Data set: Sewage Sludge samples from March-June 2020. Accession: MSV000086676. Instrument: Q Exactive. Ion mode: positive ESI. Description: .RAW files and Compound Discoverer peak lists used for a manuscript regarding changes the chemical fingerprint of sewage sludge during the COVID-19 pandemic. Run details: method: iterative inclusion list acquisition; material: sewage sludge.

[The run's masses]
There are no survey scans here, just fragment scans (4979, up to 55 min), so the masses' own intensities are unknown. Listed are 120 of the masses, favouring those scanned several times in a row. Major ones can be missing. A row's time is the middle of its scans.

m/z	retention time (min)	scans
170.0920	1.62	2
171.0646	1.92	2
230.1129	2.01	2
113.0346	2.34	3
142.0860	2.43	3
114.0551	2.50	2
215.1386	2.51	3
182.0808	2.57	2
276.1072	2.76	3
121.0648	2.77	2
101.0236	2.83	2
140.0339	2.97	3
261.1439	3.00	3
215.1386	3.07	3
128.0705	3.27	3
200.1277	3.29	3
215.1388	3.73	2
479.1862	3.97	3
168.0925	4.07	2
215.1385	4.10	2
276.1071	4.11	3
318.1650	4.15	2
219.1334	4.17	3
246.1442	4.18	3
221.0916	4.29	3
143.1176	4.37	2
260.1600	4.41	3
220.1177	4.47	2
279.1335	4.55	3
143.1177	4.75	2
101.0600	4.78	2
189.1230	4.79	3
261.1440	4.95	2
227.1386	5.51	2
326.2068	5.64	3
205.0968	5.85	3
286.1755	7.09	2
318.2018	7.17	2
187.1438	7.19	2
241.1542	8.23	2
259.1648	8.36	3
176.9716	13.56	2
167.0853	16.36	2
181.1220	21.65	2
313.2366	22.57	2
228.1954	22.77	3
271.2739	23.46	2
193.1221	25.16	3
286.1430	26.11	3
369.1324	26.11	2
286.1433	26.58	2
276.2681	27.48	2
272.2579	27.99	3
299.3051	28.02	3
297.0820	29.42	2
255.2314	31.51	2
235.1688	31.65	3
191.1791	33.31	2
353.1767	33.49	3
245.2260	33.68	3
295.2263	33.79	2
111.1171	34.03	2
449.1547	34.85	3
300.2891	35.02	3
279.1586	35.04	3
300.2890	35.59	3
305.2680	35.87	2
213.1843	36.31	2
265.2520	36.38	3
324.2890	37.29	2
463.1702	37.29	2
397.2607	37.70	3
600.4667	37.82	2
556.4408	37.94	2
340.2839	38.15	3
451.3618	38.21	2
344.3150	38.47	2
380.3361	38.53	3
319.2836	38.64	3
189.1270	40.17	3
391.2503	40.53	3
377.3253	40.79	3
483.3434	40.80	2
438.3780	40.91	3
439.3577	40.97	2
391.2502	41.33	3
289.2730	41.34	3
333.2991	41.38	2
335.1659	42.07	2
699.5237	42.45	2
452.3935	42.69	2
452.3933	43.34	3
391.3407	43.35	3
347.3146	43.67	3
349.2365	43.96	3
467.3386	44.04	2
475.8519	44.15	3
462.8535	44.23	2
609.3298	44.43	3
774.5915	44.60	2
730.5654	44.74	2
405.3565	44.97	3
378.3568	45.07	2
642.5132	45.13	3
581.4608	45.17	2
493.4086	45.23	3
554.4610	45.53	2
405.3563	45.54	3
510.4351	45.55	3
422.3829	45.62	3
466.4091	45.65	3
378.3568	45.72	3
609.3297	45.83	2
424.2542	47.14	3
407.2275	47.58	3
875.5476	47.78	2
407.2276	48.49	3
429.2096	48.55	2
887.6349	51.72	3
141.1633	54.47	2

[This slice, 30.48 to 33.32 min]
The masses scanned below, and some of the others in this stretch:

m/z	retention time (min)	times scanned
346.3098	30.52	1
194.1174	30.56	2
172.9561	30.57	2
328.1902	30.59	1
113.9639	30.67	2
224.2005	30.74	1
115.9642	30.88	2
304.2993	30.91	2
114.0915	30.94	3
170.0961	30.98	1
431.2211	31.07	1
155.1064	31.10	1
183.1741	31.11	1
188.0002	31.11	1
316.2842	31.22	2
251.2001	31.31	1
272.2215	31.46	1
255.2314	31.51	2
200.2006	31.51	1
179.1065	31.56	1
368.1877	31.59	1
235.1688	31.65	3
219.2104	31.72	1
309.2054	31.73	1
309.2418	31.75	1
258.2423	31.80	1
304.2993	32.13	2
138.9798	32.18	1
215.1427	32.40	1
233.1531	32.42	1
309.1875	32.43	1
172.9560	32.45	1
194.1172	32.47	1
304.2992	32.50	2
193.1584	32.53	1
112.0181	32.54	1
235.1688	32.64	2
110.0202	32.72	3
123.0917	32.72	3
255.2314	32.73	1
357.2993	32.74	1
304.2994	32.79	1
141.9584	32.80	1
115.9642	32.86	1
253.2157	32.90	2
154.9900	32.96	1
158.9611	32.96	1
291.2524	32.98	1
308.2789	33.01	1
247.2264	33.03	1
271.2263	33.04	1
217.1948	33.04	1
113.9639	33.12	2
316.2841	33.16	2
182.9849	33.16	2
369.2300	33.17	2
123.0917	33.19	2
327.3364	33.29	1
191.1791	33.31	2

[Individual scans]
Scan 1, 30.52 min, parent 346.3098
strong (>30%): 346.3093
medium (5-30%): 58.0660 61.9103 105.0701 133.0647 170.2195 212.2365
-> Assigned ions: 133.0647 C9H9O+, 105.0701 C8H9+, 58.0660 C3H8N+. Likely formula C23H40NO ([M]+, ion C23H40NO+).
Candidates for C23H40NO [M]+, with the chance of each:
- CCCCCCCCCCCC[N+](C)(C)Cc1ccc(C(C)=O)cc1 (in silico): 0.20
- dodecyl-dimethyl-[(2R)-1-oxo-1-phenylpropan-2-yl]azanium, CCCCCCCCCCCC[N+](C)(C)C(C)C(=O)c1ccccc1: 0.03
- not listed: 0.77

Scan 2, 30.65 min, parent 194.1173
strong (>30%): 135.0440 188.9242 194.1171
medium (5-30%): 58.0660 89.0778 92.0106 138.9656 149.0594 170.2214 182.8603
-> Precursor loses C2H7N to 149.0594, C3H9N to 135.0440. [M]+ of C11H16NO2; best candidate, uncertain: (4-carboxyphenyl)methyl-trimethylazanium, C[N+](C)(C)Cc1ccc(C(=O)O)cc1.
Candidates for C11H16NO2 [M]+, with the chance of each:
- (4-carboxyphenyl)methyl-trimethylazanium, C[N+](C)(C)Cc1ccc(C(=O)O)cc1: 0.63
- (3-carboxyphenyl)methyl-trimethylazanium, C[N+](C)(C)Cc1cccc(C(=O)O)c1: 0.03
- not listed: 0.34

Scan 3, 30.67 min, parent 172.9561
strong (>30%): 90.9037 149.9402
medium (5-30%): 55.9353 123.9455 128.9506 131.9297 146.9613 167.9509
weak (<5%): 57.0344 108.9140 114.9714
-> Likely inorganic or metal-containing ion.

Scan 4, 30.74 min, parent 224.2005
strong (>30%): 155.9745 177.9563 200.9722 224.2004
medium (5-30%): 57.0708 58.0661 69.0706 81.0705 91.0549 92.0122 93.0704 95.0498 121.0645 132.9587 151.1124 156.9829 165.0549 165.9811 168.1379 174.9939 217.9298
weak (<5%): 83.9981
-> Precursor loses C4H8 to 168.1379. Peaks explained: 121.0645 C8H9O+, 93.0704 C7H9+. Composition C14H26NO+; not identified further. Some main peaks are unassigned, so the spectrum may be mixed.

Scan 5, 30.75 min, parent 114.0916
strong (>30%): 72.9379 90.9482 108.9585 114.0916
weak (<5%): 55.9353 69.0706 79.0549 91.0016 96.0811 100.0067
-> Tentative composition C6H12NO+. Some main peaks are unassigned, so the spectrum may be mixed.

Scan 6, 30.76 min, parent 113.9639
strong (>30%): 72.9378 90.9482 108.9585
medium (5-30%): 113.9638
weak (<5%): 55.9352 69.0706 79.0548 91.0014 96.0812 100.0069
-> Probably not a sample metabolite as such: iron adduct ion, FeC2H4NO+.

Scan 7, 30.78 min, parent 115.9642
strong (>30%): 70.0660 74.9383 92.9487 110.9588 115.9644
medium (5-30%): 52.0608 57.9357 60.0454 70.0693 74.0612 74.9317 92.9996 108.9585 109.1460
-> Likely inorganic or metal-containing ion.

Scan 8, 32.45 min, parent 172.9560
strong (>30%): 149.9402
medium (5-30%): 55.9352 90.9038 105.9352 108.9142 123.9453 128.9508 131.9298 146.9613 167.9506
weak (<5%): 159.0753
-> Likely inorganic or metal-containing ion.

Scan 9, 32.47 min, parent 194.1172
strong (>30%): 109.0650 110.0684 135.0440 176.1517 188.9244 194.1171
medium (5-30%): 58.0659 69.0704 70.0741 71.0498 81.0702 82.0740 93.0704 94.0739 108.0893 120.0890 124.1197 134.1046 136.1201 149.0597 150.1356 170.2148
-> Precursor loses C2H7N to 149.0597, C3H9N to 135.0440. Tentative composition C11H16NO2+. A better scan would help confirm this.

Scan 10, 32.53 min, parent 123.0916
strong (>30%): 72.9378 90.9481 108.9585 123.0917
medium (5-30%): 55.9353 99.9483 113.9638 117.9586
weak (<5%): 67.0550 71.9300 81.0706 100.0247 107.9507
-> Likely inorganic or metal-containing ion. A better scan would help confirm this.

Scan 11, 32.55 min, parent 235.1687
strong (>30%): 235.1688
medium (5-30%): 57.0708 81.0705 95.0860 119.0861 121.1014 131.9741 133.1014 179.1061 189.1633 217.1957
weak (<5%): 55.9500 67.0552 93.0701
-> Precursor loses CH2O2 to 189.1633, C4H8 to 179.1061. Likely formula C15H22O2 ([M+H]+, ion C15H23O2+).
Candidates for C15H22O2 [M+H]+, with the chance of each:
- 3,5-Ditert-butyl-4-hydroxybenzaldehyde, CC(C)(C)c1cc(C=O)cc(C(C)(C)C)c1O: 0.21
- 3,5-Di-tert-butylsalicylaldehyde, CC(C)(C)c1cc(C=O)c(O)c(C(C)(C)C)c1: 0.13
- 3,5-Di-tert-butylbenzoic acid, CC(C)(C)c1cc(C(=O)O)cc(C(C)(C)C)c1: 0.04
- not listed: 0.62

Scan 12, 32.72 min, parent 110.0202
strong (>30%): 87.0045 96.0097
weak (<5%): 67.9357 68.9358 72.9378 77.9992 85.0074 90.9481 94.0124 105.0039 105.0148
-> Likely inorganic or metal-containing ion.

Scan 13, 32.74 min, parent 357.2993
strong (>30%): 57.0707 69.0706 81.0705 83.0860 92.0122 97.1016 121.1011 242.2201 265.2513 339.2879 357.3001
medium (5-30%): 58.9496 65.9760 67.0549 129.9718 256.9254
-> Composition C21H41O4+; not identified further.

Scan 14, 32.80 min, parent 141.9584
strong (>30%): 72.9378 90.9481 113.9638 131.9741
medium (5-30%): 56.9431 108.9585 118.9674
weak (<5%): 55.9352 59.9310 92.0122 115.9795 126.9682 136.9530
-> Likely inorganic or metal-containing ion.

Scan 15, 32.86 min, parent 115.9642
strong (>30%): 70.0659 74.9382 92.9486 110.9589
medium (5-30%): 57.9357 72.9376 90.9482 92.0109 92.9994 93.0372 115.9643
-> Likely inorganic or metal-containing ion.

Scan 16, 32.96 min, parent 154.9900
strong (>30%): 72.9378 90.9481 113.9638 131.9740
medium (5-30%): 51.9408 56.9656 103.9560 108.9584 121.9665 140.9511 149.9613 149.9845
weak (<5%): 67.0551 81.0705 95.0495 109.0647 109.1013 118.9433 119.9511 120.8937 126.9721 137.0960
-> Likely inorganic or metal-containing ion.

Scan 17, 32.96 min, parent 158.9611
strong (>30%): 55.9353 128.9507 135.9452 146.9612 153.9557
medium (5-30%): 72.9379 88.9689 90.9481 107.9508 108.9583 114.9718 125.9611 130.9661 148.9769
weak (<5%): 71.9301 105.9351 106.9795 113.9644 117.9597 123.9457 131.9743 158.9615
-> Likely inorganic or metal-containing ion.

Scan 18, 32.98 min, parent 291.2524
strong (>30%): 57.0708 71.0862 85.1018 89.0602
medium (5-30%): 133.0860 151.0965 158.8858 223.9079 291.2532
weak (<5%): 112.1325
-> [M+H]+ of C16H34O4; a weak lead is 2-[2-(2-decoxyethoxy)ethoxy]ethanol, CCCCCCCCCCOCCOCCOCCO or something close to it.

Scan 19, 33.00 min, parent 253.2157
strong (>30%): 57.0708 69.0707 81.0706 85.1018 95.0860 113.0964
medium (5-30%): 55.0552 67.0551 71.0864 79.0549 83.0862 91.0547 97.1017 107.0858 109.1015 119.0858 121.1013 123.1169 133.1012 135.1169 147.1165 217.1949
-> Precursor loses 2 H2O to 217.1949. [M+H-H2O]+ of C16H30O3; best candidate, uncertain: 10-keto palmitic acid, CCCCCCC(=O)CCCCCCCCC(=O)O. Class: Fatty Acyls.
Candidates for C16H30O3 [M+H-H2O]+, with the chance of each:
- 10-keto palmitic acid, CCCCCCC(=O)CCCCCCCCC(=O)O: 0.58
- not listed: 0.42

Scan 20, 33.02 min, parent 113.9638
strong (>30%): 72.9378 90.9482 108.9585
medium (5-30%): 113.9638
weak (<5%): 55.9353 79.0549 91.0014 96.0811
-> Probably not a sample metabolite as such: iron adduct ion, FeC2H4NO+.

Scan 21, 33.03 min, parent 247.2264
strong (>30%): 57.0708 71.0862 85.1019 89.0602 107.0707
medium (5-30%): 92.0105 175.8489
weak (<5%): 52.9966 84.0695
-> Assigned product ions: 107.0707 C4H11O3+, 85.1019 C6H13+, 71.0862 C5H11+, 57.0708 C4H9+. [M+H]+ of C14H30O3; a weak lead is 2-(2-decoxyethoxy)ethanol, CCCCCCCCCCOCCOCCO or something close to it.

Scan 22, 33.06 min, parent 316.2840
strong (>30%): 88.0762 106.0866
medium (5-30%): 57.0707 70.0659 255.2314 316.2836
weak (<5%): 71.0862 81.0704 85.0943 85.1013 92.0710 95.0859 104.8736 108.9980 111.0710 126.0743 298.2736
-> Likely N,N-bis(2-hydroxyethyl)tetradecanamide, CCCCCCCCCCCCCC(=O)N(CCO)CCO or a close isomer (C18H37NO3, [M+H]+).

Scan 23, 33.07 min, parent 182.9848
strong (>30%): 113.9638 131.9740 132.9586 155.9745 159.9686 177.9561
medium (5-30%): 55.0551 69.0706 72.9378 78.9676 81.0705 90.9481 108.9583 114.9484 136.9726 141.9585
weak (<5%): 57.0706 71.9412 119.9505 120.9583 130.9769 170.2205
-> Likely inorganic or metal-containing ion.

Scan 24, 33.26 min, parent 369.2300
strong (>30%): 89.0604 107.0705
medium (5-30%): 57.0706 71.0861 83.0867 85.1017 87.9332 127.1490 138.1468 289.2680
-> [M+H]+ of C17H36O6S; a weak lead is 2-(2-tridecoxyethoxy)ethyl hydrogen sulfate, CCCCCCCCCCCCCOCCOCCOS(=O)(=O)O or something close to it.

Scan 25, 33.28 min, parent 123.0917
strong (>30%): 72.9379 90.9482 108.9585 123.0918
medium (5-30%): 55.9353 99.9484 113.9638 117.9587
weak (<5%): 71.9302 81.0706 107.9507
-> Likely inorganic or metal-containing ion. A better scan would help confirm this.

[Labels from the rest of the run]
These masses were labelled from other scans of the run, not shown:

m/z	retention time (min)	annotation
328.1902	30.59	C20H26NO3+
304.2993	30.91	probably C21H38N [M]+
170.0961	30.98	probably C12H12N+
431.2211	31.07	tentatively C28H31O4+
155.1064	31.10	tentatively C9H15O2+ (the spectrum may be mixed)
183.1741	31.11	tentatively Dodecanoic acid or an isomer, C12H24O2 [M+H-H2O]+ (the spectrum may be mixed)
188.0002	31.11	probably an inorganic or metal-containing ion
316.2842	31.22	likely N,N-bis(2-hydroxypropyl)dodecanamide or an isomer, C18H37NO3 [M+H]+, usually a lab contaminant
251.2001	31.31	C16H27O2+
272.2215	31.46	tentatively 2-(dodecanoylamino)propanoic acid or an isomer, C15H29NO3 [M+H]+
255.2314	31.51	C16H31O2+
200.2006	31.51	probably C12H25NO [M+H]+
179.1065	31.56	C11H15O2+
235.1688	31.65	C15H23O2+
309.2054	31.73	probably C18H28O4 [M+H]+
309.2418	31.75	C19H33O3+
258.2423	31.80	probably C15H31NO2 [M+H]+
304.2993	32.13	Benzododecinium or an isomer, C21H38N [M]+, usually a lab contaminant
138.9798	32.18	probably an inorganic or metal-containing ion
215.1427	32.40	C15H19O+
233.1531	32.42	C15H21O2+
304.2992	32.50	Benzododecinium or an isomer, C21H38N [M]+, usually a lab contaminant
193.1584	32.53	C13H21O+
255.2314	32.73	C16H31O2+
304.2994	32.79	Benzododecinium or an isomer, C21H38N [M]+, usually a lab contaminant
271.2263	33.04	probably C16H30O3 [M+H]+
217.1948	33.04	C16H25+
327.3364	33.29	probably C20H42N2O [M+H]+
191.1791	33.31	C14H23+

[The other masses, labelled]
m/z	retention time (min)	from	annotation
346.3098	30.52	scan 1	probably C23H40NO [M]+
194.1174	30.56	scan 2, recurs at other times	tentatively (4-carboxyphenyl)methyl-trimethylazanium, C11H16NO2 [M]+, usually a lab contaminant (perhaps background, or a peak's tail)
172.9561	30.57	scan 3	probably an inorganic or metal-containing ion
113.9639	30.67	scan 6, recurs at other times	probably an iron adduct ion (perhaps background, or a peak's tail)
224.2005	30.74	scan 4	probably C14H26NO+ (the spectrum may be mixed)
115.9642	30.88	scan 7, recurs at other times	probably an inorganic or metal-containing ion (perhaps background, or a peak's tail)
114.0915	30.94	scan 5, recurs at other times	tentatively C6H12NO+ (the spectrum may be mixed) (perhaps background, or a peak's tail)
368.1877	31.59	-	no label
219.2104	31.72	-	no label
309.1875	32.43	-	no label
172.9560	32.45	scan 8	probably an inorganic or metal-containing ion
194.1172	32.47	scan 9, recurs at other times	tentatively C11H16NO2+ (perhaps background, or a peak's tail)
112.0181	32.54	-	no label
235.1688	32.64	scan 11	probably C15H22O2 [M+H]+
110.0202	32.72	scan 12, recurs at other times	probably an inorganic or metal-containing ion (perhaps background, or a peak's tail)
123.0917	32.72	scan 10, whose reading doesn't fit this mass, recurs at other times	no label (perhaps background, or a peak's tail)
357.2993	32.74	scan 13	C21H41O4+
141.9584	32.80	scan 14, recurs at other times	probably an inorganic or metal-containing ion (perhaps background, or a peak's tail)
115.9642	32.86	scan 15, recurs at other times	probably an inorganic or metal-containing ion (perhaps background, or a peak's tail)
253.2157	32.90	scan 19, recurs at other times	tentatively 10-keto palmitic acid, C16H30O3 [M+H-H2O]+ (perhaps background, or a peak's tail)
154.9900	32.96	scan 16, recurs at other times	probably an inorganic or metal-containing ion (perhaps background, or a peak's tail)
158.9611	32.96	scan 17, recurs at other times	probably an inorganic or metal-containing ion (perhaps background, or a peak's tail)
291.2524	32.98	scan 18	tentatively 2-[2-(2-decoxyethoxy)ethoxy]ethanol or an isomer, C16H34O4 [M+H]+, usually a lab contaminant
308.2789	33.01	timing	probably [M+NH4]+ of the molecule that gives 291.2524 (tentatively 2-[2-(2-decoxyethoxy)ethoxy]ethanol or an isomer), usually a lab contaminant
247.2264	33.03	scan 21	tentatively 2-(2-decoxyethoxy)ethanol or an isomer, C14H30O3 [M+H]+, usually a lab contaminant
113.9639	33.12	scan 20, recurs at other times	probably an iron adduct ion (perhaps background, or a peak's tail)
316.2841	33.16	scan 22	likely N,N-bis(2-hydroxyethyl)tetradecanamide or an isomer, C18H37NO3 [M+H]+, usually a lab contaminant
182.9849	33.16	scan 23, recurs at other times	probably an inorganic or metal-containing ion (perhaps background, or a peak's tail)
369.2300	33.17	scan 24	tentatively 2-(2-tridecoxyethoxy)ethyl hydrogen sulfate or an isomer, C17H36O6S [M+H]+, usually a lab contaminant
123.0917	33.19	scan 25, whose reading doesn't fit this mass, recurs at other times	no label (perhaps background, or a peak's tail)

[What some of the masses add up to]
- At 32.98 min, 2 masses probably come from one molecule, tentatively 2-[2-(2-decoxyethoxy)ethoxy]ethanol or an isomer (C16H34O4), usually a lab contaminant: 291.2524 [M+H]+ and 308.2789 [M+NH4]+.